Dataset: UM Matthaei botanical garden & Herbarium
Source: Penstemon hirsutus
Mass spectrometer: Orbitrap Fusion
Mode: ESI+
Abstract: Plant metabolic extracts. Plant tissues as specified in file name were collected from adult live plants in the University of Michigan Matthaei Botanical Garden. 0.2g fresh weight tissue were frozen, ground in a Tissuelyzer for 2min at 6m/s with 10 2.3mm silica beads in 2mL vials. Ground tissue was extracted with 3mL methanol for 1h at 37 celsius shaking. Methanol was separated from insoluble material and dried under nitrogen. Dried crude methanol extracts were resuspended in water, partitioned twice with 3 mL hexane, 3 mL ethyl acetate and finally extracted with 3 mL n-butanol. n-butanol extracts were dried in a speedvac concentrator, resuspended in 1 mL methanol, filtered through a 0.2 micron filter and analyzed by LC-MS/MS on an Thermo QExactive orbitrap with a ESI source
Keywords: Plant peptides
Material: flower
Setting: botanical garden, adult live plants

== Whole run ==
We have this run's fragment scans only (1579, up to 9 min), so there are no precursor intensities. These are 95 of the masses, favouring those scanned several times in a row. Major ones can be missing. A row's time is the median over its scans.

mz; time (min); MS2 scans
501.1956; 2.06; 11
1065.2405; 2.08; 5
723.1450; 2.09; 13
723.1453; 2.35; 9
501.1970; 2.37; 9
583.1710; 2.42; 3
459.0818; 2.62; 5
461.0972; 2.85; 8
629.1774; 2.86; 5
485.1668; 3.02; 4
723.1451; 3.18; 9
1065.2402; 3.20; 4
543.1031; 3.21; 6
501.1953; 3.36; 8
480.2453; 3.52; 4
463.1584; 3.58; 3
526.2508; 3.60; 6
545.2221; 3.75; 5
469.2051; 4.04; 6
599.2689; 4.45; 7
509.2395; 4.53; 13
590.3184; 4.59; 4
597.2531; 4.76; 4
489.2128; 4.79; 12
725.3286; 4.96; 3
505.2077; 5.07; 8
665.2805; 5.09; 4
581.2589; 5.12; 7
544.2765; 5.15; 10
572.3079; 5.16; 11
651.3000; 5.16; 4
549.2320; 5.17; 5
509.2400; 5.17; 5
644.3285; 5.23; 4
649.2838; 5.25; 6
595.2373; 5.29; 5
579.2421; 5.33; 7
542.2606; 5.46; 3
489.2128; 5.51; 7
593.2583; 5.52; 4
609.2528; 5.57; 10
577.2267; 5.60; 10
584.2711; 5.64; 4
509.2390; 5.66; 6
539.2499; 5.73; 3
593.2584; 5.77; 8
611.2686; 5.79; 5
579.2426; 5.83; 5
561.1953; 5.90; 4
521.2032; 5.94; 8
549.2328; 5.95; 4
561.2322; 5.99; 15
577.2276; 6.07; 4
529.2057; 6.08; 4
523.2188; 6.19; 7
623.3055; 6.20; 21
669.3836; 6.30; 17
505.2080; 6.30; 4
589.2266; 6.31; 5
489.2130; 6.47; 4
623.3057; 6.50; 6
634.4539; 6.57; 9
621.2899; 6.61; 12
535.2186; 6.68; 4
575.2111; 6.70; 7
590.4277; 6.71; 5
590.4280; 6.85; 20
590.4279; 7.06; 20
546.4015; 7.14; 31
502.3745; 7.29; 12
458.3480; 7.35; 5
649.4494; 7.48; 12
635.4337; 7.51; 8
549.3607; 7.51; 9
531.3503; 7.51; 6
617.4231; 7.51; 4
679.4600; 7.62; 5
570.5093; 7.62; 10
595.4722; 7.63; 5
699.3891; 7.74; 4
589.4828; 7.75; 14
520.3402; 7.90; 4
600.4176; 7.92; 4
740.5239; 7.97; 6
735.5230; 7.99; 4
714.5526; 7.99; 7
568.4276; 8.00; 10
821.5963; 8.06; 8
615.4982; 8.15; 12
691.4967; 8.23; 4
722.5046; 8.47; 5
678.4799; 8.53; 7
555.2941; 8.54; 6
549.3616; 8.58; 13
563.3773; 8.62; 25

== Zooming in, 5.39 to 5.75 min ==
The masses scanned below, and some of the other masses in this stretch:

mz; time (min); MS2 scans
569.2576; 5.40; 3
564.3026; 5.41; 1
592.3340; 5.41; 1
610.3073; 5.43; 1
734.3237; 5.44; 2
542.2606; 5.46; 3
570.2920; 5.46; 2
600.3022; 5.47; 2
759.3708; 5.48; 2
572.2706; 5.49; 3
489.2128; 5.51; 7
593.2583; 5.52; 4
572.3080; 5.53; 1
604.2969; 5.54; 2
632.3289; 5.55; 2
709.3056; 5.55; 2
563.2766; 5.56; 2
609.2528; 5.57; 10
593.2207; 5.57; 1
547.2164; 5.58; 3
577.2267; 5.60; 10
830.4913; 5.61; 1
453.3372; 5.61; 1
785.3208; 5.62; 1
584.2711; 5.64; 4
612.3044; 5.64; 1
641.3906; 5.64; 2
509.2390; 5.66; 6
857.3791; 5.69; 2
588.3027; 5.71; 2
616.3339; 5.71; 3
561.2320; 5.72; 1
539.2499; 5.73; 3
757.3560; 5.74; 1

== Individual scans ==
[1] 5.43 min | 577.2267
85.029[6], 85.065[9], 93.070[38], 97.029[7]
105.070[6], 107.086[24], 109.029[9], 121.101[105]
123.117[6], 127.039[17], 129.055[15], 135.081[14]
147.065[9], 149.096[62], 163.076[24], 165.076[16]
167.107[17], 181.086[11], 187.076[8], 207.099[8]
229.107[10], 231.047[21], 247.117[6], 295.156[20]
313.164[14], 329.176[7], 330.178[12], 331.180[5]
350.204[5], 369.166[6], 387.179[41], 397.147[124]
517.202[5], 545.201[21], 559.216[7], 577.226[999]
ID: Ion formula probably C27H38NaO12+. Another ion of the same compound would help confirm this.
Assigned peaks:
85.029 C4H5O2+
85.065 C5H9O+
93.070 C7H9+
97.029 C5H5O2+
105.070 C8H9+
107.086 C8H11+
109.029 C6H5O2+
121.101 C9H13+
123.117 C9H15+
127.039 C6H7O3+
129.055 C6H9O3+
135.081 C9H11O+
147.065 C6H11O4+
149.096 C10H13O+
163.076 C10H11O2+
165.076 C6H13O5+
167.107 C10H15O2+
181.086 C10H13O3+
187.076 C12H11O2+
207.099 C10H16NaO3+
229.107 C11H17O5+
231.047 C7H12NaO7+
247.117 C11H19O6+
295.156 C16H23O5+
329.176 C20H25O4+
369.166 C20H26NaO5+
387.179 C20H28NaO6+
397.147 C17H26NaO9+
545.201 C26H34NaO11+ (loss of CH4O)
559.216 C27H36NaO11+ (loss of H2O)
577.226 precursor

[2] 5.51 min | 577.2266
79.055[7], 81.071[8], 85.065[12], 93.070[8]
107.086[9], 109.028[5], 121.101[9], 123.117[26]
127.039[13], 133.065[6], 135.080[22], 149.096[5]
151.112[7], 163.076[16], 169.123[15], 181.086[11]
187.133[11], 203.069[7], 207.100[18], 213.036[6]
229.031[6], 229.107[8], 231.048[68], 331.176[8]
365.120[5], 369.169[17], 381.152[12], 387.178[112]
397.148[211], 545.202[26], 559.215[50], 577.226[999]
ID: C27H38NaO12+; most likely C27H38O12 as [M+Na]+. No structure assigned.
Assigned peaks:
85.065 C5H9O+
107.086 C8H11+
121.101 C9H13+
123.117 C9H15+
127.039 C6H7O3+
135.080 C9H11O+
163.076 C10H11O2+
169.123 C10H17O2+
181.086 C10H13O3+
187.133 C10H19O3+
207.100 C10H16NaO3+
231.048 C7H12NaO7+
381.152 C17H26NaO8+
387.178 C20H28NaO6+
397.148 C17H26NaO9+
545.202 C26H34NaO11+ (loss of CH4O)
559.215 C27H36NaO11+ (loss of H2O)
577.226 precursor

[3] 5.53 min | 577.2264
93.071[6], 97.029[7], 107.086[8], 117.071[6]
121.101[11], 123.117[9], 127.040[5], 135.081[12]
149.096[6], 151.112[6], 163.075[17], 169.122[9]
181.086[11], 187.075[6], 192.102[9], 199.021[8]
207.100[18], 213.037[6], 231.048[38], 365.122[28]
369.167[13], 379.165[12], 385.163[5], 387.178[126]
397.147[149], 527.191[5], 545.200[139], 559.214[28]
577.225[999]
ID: C27H38NaO12+; most likely C27H38O12 as [M+Na]+. No structure assigned.
Assigned peaks:
97.029 C5H5O2+
107.086 C8H11+
121.101 C9H13+
123.117 C9H15+
135.081 C9H11O+
149.096 C10H13O+
163.075 C10H11O2+
169.122 C10H17O2+
181.086 C10H13O3+
187.075 C12H11O2+
199.021 C6H8NaO6+
207.100 C10H16NaO3+
231.048 C7H12NaO7+
365.122 C16H22NaO8+
369.167 C20H26NaO5+
387.178 C20H28NaO6+
397.147 C17H26NaO9+
545.200 C26H34NaO11+ (loss of CH4O)
559.214 C27H36NaO11+ (loss of H2O)
577.225 precursor

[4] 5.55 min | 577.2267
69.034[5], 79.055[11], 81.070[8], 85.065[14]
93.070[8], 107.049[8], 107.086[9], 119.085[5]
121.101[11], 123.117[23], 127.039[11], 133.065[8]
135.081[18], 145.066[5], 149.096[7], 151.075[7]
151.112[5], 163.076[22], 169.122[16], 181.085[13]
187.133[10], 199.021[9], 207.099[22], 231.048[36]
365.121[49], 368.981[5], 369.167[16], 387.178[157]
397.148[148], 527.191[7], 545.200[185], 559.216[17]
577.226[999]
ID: C27H38NaO12+; most likely C27H38O12 as [M+Na]+. No structure assigned.
Assigned peaks:
79.055 C6H7+
81.070 C6H9+
85.065 C5H9O+
93.070 C7H9+
107.049 C7H7O+
107.086 C8H11+
121.101 C9H13+
123.117 C9H15+
127.039 C6H7O3+
133.065 C9H9O+
135.081 C9H11O+
163.076 C10H11O2+
169.122 C10H17O2+
181.085 C10H13O3+
187.133 C10H19O3+
199.021 C6H8NaO6+
207.099 C10H16NaO3+
231.048 C7H12NaO7+
365.121 C16H22NaO8+
369.167 C20H26NaO5+
387.178 C20H28NaO6+
397.148 C17H26NaO9+
545.200 C26H34NaO11+ (loss of CH4O)
559.216 C27H36NaO11+ (loss of H2O)
577.226 precursor

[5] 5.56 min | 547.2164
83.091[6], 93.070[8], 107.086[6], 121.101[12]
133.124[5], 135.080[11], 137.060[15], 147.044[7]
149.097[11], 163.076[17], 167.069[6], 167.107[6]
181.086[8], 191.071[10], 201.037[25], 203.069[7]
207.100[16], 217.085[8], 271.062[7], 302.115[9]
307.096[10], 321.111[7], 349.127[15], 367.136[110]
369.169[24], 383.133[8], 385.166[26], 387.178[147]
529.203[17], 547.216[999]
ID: C26H36NaO11+; most likely C26H36O11 as [M+Na]+. No structure assigned.
Assigned peaks:
93.070 C7H9+
107.086 C8H11+
121.101 C9H13+
135.080 C9H11O+
137.060 C8H9O2+
147.044 C9H7O2+
149.097 C10H13O+
163.076 C10H11O2+
167.107 C10H15O2+
181.086 C10H13O3+
191.071 C11H11O3+
201.037 C6H10NaO6+
203.069 C10H12NaO3+
207.100 C10H16NaO3+
217.085 C13H13O3+
271.062 C15H11O5+
307.096 C17H16NaO4+
321.111 C18H18NaO4+
349.127 C16H22NaO7+
367.136 C16H24NaO8+
385.166 C22H25O6+
387.178 C20H28NaO6+
529.203 C26H34NaO10+ (loss of H2O)
547.216 precursor

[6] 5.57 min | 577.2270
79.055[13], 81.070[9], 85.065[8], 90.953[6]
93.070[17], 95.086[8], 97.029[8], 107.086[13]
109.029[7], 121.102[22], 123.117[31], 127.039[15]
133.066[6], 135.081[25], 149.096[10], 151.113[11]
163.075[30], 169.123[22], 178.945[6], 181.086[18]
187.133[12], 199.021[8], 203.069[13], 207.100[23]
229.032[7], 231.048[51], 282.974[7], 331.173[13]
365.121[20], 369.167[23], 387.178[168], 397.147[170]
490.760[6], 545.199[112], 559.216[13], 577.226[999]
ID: C27H38NaO12+; most likely C27H38O12 as [M+Na]+. No structure assigned.
Assigned peaks:
79.055 C6H7+
81.070 C6H9+
85.065 C5H9O+
93.070 C7H9+
95.086 C7H11+
97.029 C5H5O2+
107.086 C8H11+
109.029 C6H5O2+
121.102 C9H13+
123.117 C9H15+
127.039 C6H7O3+
135.081 C9H11O+
149.096 C10H13O+
151.113 C10H15O+
163.075 C10H11O2+
169.123 C10H17O2+
181.086 C10H13O3+
187.133 C10H19O3+
199.021 C6H8NaO6+
203.069 C10H12NaO3+
207.100 C10H16NaO3+
229.032 C7H10NaO7+
231.048 C7H12NaO7+
331.173 C14H28NaO7+
365.121 C16H22NaO8+
369.167 C20H26NaO5+
387.178 C20H28NaO6+
397.147 C17H26NaO9+
545.199 C26H34NaO11+ (loss of CH4O)
559.216 C27H36NaO11+ (loss of H2O)
577.226 precursor

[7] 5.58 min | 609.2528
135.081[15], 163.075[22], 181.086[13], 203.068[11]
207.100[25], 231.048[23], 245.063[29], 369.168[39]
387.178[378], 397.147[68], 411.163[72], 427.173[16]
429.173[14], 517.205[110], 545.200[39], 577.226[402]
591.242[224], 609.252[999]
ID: C28H42NaO13+; most likely C28H42O13 as [M+Na]+. No structure assigned.
Assigned peaks:
163.075 C10H11O2+
207.100 C10H16NaO3+
231.048 C7H12NaO7+
245.063 C8H14NaO7+
369.168 C20H26NaO5+
387.178 C20H28NaO6+
397.147 C17H26NaO9+
411.163 C18H28NaO9+
577.226 C27H38NaO12+ (loss of CH4O)
591.242 C28H40NaO12+ (loss of H2O)
609.252 precursor

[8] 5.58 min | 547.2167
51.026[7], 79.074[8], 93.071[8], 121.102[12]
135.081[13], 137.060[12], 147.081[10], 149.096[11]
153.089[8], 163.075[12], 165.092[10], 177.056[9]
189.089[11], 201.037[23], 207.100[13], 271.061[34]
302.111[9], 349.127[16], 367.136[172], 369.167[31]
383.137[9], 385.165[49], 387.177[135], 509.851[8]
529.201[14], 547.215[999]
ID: C26H36NaO11+; most likely C26H36O11 as [M+Na]+. No structure assigned. Likely class: Prenol lipids.
Assigned peaks:
93.071 C7H9+
121.102 C9H13+
135.081 C9H11O+
137.060 C8H9O2+
147.081 C10H11O+
149.096 C10H13O+
153.089 C7H14NaO2+
163.075 C10H11O2+
165.092 C10H13O2+
189.089 C10H14NaO2+
201.037 C6H10NaO6+
207.100 C10H16NaO3+
271.061 C15H11O5+
349.127 C16H22NaO7+
367.136 C16H24NaO8+
369.167 C20H26NaO5+
385.165 C22H25O6+
387.177 C20H28NaO6+
547.215 precursor

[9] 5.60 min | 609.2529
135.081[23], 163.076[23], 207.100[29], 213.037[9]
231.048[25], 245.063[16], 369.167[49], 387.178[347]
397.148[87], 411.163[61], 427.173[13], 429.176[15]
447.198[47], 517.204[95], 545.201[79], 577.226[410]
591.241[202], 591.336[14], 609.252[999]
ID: C28H42NaO13+; most likely C28H42O13 as [M+Na]+. No structure assigned. Likely class: Prenol lipids.
Assigned peaks:
135.081 C9H11O+
163.076 C10H11O2+
207.100 C10H16NaO3+
231.048 C7H12NaO7+
369.167 C20H26NaO5+
387.178 C20H28NaO6+
411.163 C18H28NaO9+
447.198 C22H32NaO8+
517.204 C25H34NaO10+ (loss of C3H8O3)
577.226 C27H38NaO12+ (loss of CH4O)
591.241 C28H40NaO12+ (loss of H2O)
609.252 precursor

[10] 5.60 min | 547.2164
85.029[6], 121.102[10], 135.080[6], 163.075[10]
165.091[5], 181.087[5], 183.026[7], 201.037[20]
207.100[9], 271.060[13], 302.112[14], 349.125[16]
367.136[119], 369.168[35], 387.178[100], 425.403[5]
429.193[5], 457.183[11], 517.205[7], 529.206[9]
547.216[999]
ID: C26H36NaO11+; most likely C26H36O11 as [M+Na]+. No structure assigned.
Assigned peaks:
85.029 C4H5O2+
121.102 C9H13+
135.080 C9H11O+
163.075 C10H11O2+
165.091 C10H13O2+
181.087 C10H13O3+
183.026 C6H8NaO5+
201.037 C6H10NaO6+
207.100 C10H16NaO3+
271.060 C15H11O5+
302.112 C15H19NaO5+•
349.125 C16H22NaO7+
367.136 C16H24NaO8+
369.168 C20H26NaO5+
387.178 C20H28NaO6+
429.193 C24H29O7+
457.183 C23H30NaO8+ (loss of C3H6O3)
517.205 C25H34NaO10+ (loss of CH2O)
529.206 C26H34NaO10+ (loss of H2O)
547.216 precursor

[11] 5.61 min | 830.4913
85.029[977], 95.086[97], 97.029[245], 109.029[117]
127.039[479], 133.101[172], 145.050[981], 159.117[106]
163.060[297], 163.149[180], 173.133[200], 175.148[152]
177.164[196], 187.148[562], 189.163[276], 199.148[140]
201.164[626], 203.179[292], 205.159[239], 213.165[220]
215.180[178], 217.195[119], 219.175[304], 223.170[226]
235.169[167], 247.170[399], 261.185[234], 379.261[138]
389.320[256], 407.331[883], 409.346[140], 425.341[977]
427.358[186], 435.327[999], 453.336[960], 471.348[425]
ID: Tentatively CC1(C)CCC2(C(=O)OC3OC(CO)C(O)C(O)C3OC3OC(CO)C(O)C(O)C3O)CCC3(C)C(=CCC4C5(C)CC(O)C(O)C(C)(C)C5CCC43C)C2C1O or a related isomer (C42H68O15, [M+NH4]+). Likely class: Prenol lipids.
Chance of each structure for C42H68O15 [M+NH4]+:
CC1(C)CCC2(C(=O)OC3OC(CO)C(O)C(O)C3OC3OC(CO)C(O)C(O)C3O)CCC3(C)C(=CCC4C5(C)CC(O)C(O)C(C)(C)C5CCC43C)C2C1O, p=0.33
CC1(C)CCC2(C(=O)OC3OC(COC4OC(CO)C(O)C(O)C4O)C(O)C(O)C3O)CCC3(C)C(=CCC4C5(C)CC(O)C(O)C(C)(C)C5CCC43C)C2C1O, p=0.03
not listed, p=0.64
Assigned peaks:
85.029 C4H5O2+
95.086 C7H11+
97.029 C5H5O2+
109.029 C6H5O2+
127.039 C6H7O3+
133.101 C10H13+
145.050 C6H9O4+
159.117 C12H15+
163.060 C6H11O5+
163.149 C12H19+
173.133 C13H17+
175.148 C13H19+
177.164 C13H21+
187.148 C14H19+
199.148 C15H19+
201.164 C15H21+
203.179 C15H23+
205.159 C14H21O+
213.165 C16H21+
215.180 C16H23+
217.195 C16H25+
219.175 C15H23O+
223.170 C14H23O2+
235.169 C15H23O2+
247.170 C16H23O2+
261.185 C17H25O2+
389.320 C29H41+
407.331 C29H43O+
409.346 C29H45O+
425.341 C29H45O2+
427.358 C29H47O2+
435.327 C30H43O2+
453.336 C30H45O3+
471.348 C30H47O4+

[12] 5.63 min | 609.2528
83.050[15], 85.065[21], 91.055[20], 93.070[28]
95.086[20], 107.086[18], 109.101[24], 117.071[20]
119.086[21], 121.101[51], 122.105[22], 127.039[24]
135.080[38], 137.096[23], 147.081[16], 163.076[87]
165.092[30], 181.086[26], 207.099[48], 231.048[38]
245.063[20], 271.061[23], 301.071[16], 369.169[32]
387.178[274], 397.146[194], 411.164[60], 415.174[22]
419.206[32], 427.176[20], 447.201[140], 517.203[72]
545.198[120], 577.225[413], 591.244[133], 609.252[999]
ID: C28H42NaO13+; most likely C28H42O13 as [M+Na]+. No structure assigned.
Assigned peaks:
85.065 C5H9O+
91.055 C7H7+
93.070 C7H9+
95.086 C7H11+
107.086 C8H11+
109.101 C8H13+
117.071 C9H9+
119.086 C9H11+
121.101 C9H13+
127.039 C6H7O3+
135.080 C9H11O+
137.096 C9H13O+
163.076 C10H11O2+
165.092 C10H13O2+
181.086 C10H13O3+
207.099 C10H16NaO3+
231.048 C7H12NaO7+
245.063 C8H14NaO7+
271.061 C15H11O5+
369.169 C20H26NaO5+
387.178 C20H28NaO6+
397.146 C17H26NaO9+
411.164 C18H28NaO9+
415.174 C21H28NaO7+
427.176 C22H28NaO7+
517.203 C25H34NaO10+ (loss of C3H8O3)
577.225 C27H38NaO12+ (loss of CH4O)
591.244 C28H40NaO12+ (loss of H2O)
609.252 precursor

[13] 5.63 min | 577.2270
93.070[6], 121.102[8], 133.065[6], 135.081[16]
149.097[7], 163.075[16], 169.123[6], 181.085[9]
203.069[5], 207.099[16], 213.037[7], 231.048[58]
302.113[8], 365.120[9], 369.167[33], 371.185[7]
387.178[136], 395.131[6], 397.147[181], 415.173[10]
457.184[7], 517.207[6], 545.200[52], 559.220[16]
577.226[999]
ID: C27H38NaO12+; most likely C27H38O12 as [M+Na]+. No structure assigned.
Assigned peaks:
121.102 C9H13+
135.081 C9H11O+
163.075 C10H11O2+
181.085 C10H13O3+
207.099 C10H16NaO3+
231.048 C7H12NaO7+
365.120 C16H22NaO8+
369.167 C20H26NaO5+
387.178 C20H28NaO6+
397.147 C17H26NaO9+
415.173 C21H28NaO7+
545.200 C26H34NaO11+ (loss of CH4O)
577.226 precursor

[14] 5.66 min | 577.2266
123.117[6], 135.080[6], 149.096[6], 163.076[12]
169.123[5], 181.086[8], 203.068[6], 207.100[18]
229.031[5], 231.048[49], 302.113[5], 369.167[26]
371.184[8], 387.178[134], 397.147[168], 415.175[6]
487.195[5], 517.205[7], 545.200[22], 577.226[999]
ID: C27H38NaO12+; most likely C27H38O12 as [M+Na]+. No structure assigned.
Assigned peaks:
163.076 C10H11O2+
181.086 C10H13O3+
207.100 C10H16NaO3+
231.048 C7H12NaO7+
369.167 C20H26NaO5+
387.178 C20H28NaO6+
397.147 C17H26NaO9+
517.205 C25H34NaO10+ (loss of C2H4O2)
545.200 C26H34NaO11+ (loss of CH4O)
577.226 precursor

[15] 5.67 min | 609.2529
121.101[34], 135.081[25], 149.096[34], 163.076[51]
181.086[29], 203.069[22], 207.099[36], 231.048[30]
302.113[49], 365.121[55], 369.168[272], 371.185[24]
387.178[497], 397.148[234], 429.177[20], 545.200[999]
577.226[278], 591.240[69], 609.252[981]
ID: C28H42NaO13+; most likely C28H42O13 as [M+Na]+. No structure assigned.
Assigned peaks:
163.076 C10H11O2+
365.121 C16H22NaO8+
369.168 C20H26NaO5+
387.178 C20H28NaO6+
397.148 C17H26NaO9+
577.226 C27H38NaO12+ (loss of CH4O)
591.240 C28H40NaO12+ (loss of H2O)
609.252 precursor

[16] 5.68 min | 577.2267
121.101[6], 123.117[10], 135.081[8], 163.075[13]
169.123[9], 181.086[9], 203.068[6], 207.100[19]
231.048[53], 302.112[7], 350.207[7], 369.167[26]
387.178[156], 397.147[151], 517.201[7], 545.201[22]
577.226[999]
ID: C27H38NaO12+; most likely C27H38O12 as [M+Na]+. No structure assigned. Likely class: Prenol lipids.
Assigned peaks:
121.101 C9H13+
123.117 C9H15+
135.081 C9H11O+
163.075 C10H11O2+
169.123 C10H17O2+
181.086 C10H13O3+
207.100 C10H16NaO3+
231.048 C7H12NaO7+
369.167 C20H26NaO5+
387.178 C20H28NaO6+
397.147 C17H26NaO9+
545.201 C26H34NaO11+ (loss of CH4O)
577.226 precursor

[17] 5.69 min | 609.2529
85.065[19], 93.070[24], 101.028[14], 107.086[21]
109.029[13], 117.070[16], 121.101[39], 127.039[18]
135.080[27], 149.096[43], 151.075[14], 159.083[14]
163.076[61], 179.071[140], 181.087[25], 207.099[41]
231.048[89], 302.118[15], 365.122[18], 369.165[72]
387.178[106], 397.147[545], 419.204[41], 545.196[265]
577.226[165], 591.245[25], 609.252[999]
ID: C28H42NaO13+; most likely C28H42O13 as [M+Na]+. No structure assigned.
Assigned peaks:
93.070 C7H9+
121.101 C9H13+
135.080 C9H11O+
149.096 C10H13O+
163.076 C10H11O2+
179.071 C10H11O3+
181.087 C10H13O3+
207.099 C10H16NaO3+
231.048 C7H12NaO7+
387.178 C20H28NaO6+
397.147 C17H26NaO9+
419.204 C21H32NaO7+
577.226 C27H38NaO12+ (loss of CH4O)
591.245 C28H40NaO12+ (loss of H2O)
609.252 precursor

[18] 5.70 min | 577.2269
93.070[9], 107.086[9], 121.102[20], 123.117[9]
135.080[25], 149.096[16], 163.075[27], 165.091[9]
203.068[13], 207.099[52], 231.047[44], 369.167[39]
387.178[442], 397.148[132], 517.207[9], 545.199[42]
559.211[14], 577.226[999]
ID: C27H38NaO12+; most likely C27H38O12 as [M+Na]+. No structure assigned. Likely class: Prenol lipids.
Assigned peaks:
121.102 C9H13+
135.080 C9H11O+
163.075 C10H11O2+
207.099 C10H16NaO3+
231.047 C7H12NaO7+
369.167 C20H26NaO5+
387.178 C20H28NaO6+
397.148 C17H26NaO9+
545.199 C26H34NaO11+ (loss of CH4O)
577.226 precursor

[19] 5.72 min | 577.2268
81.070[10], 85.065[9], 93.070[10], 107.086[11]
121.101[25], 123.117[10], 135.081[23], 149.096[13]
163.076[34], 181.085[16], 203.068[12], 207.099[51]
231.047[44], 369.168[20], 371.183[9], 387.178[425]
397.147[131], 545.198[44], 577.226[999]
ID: C27H38NaO12+; most likely C27H38O12 as [M+Na]+. No structure assigned.
Assigned peaks:
121.101 C9H13+
135.081 C9H11O+
163.076 C10H11O2+
207.099 C10H16NaO3+
231.047 C7H12NaO7+
369.168 C20H26NaO5+
387.178 C20H28NaO6+
397.147 C17H26NaO9+
545.198 C26H34NaO11+ (loss of CH4O)
577.226 precursor

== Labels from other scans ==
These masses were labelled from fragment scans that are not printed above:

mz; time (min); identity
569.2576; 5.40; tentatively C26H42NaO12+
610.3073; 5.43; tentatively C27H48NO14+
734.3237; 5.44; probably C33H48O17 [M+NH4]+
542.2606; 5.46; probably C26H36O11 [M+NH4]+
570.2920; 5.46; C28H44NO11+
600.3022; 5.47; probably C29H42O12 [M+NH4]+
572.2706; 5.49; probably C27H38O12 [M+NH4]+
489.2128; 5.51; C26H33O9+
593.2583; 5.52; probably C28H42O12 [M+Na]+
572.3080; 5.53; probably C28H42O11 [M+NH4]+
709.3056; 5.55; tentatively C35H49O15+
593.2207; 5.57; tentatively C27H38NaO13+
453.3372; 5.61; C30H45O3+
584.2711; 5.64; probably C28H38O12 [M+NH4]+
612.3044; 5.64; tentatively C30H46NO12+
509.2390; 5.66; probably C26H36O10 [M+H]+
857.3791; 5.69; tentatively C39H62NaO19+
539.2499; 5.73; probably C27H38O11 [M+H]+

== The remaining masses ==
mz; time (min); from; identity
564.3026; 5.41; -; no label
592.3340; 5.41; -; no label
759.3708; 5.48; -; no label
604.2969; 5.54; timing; probably [M+NH4]+ of the molecule that gives 609.2528 (C28H42O13)
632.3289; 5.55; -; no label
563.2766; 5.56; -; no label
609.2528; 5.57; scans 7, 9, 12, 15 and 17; probably C28H42O13 [M+Na]+
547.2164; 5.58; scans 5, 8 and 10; probably C26H36O11 [M+Na]+
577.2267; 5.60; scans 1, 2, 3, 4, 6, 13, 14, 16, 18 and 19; probably C27H38O12 [M+Na]+
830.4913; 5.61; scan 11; tentatively CC1(C)CCC2(C(=O)OC3OC(CO)C(O)C(O)C3OC3OC(CO)C(O)C(O)C3O)CCC3(C)C(=CCC4C5(C)CC(O)C(O)C(C)(C)C5CCC43C)C2C1O or an isomer, C42H68O15 [M+NH4]+
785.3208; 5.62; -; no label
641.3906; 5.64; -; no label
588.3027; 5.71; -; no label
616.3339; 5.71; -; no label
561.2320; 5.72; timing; probably [M+Na]+ of the molecule that gives 539.2499 (C27H38O11)
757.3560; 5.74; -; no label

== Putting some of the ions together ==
- At 5.57 min, 2 masses probably come from one molecule, C28H42O13: 609.2528 [M+Na]+ and 604.2969 [M+NH4]+.
- At 5.73 min, 2 masses probably come from one molecule, C27H38O11: 539.2499 [M+H]+ and 561.2320 [M+Na]+.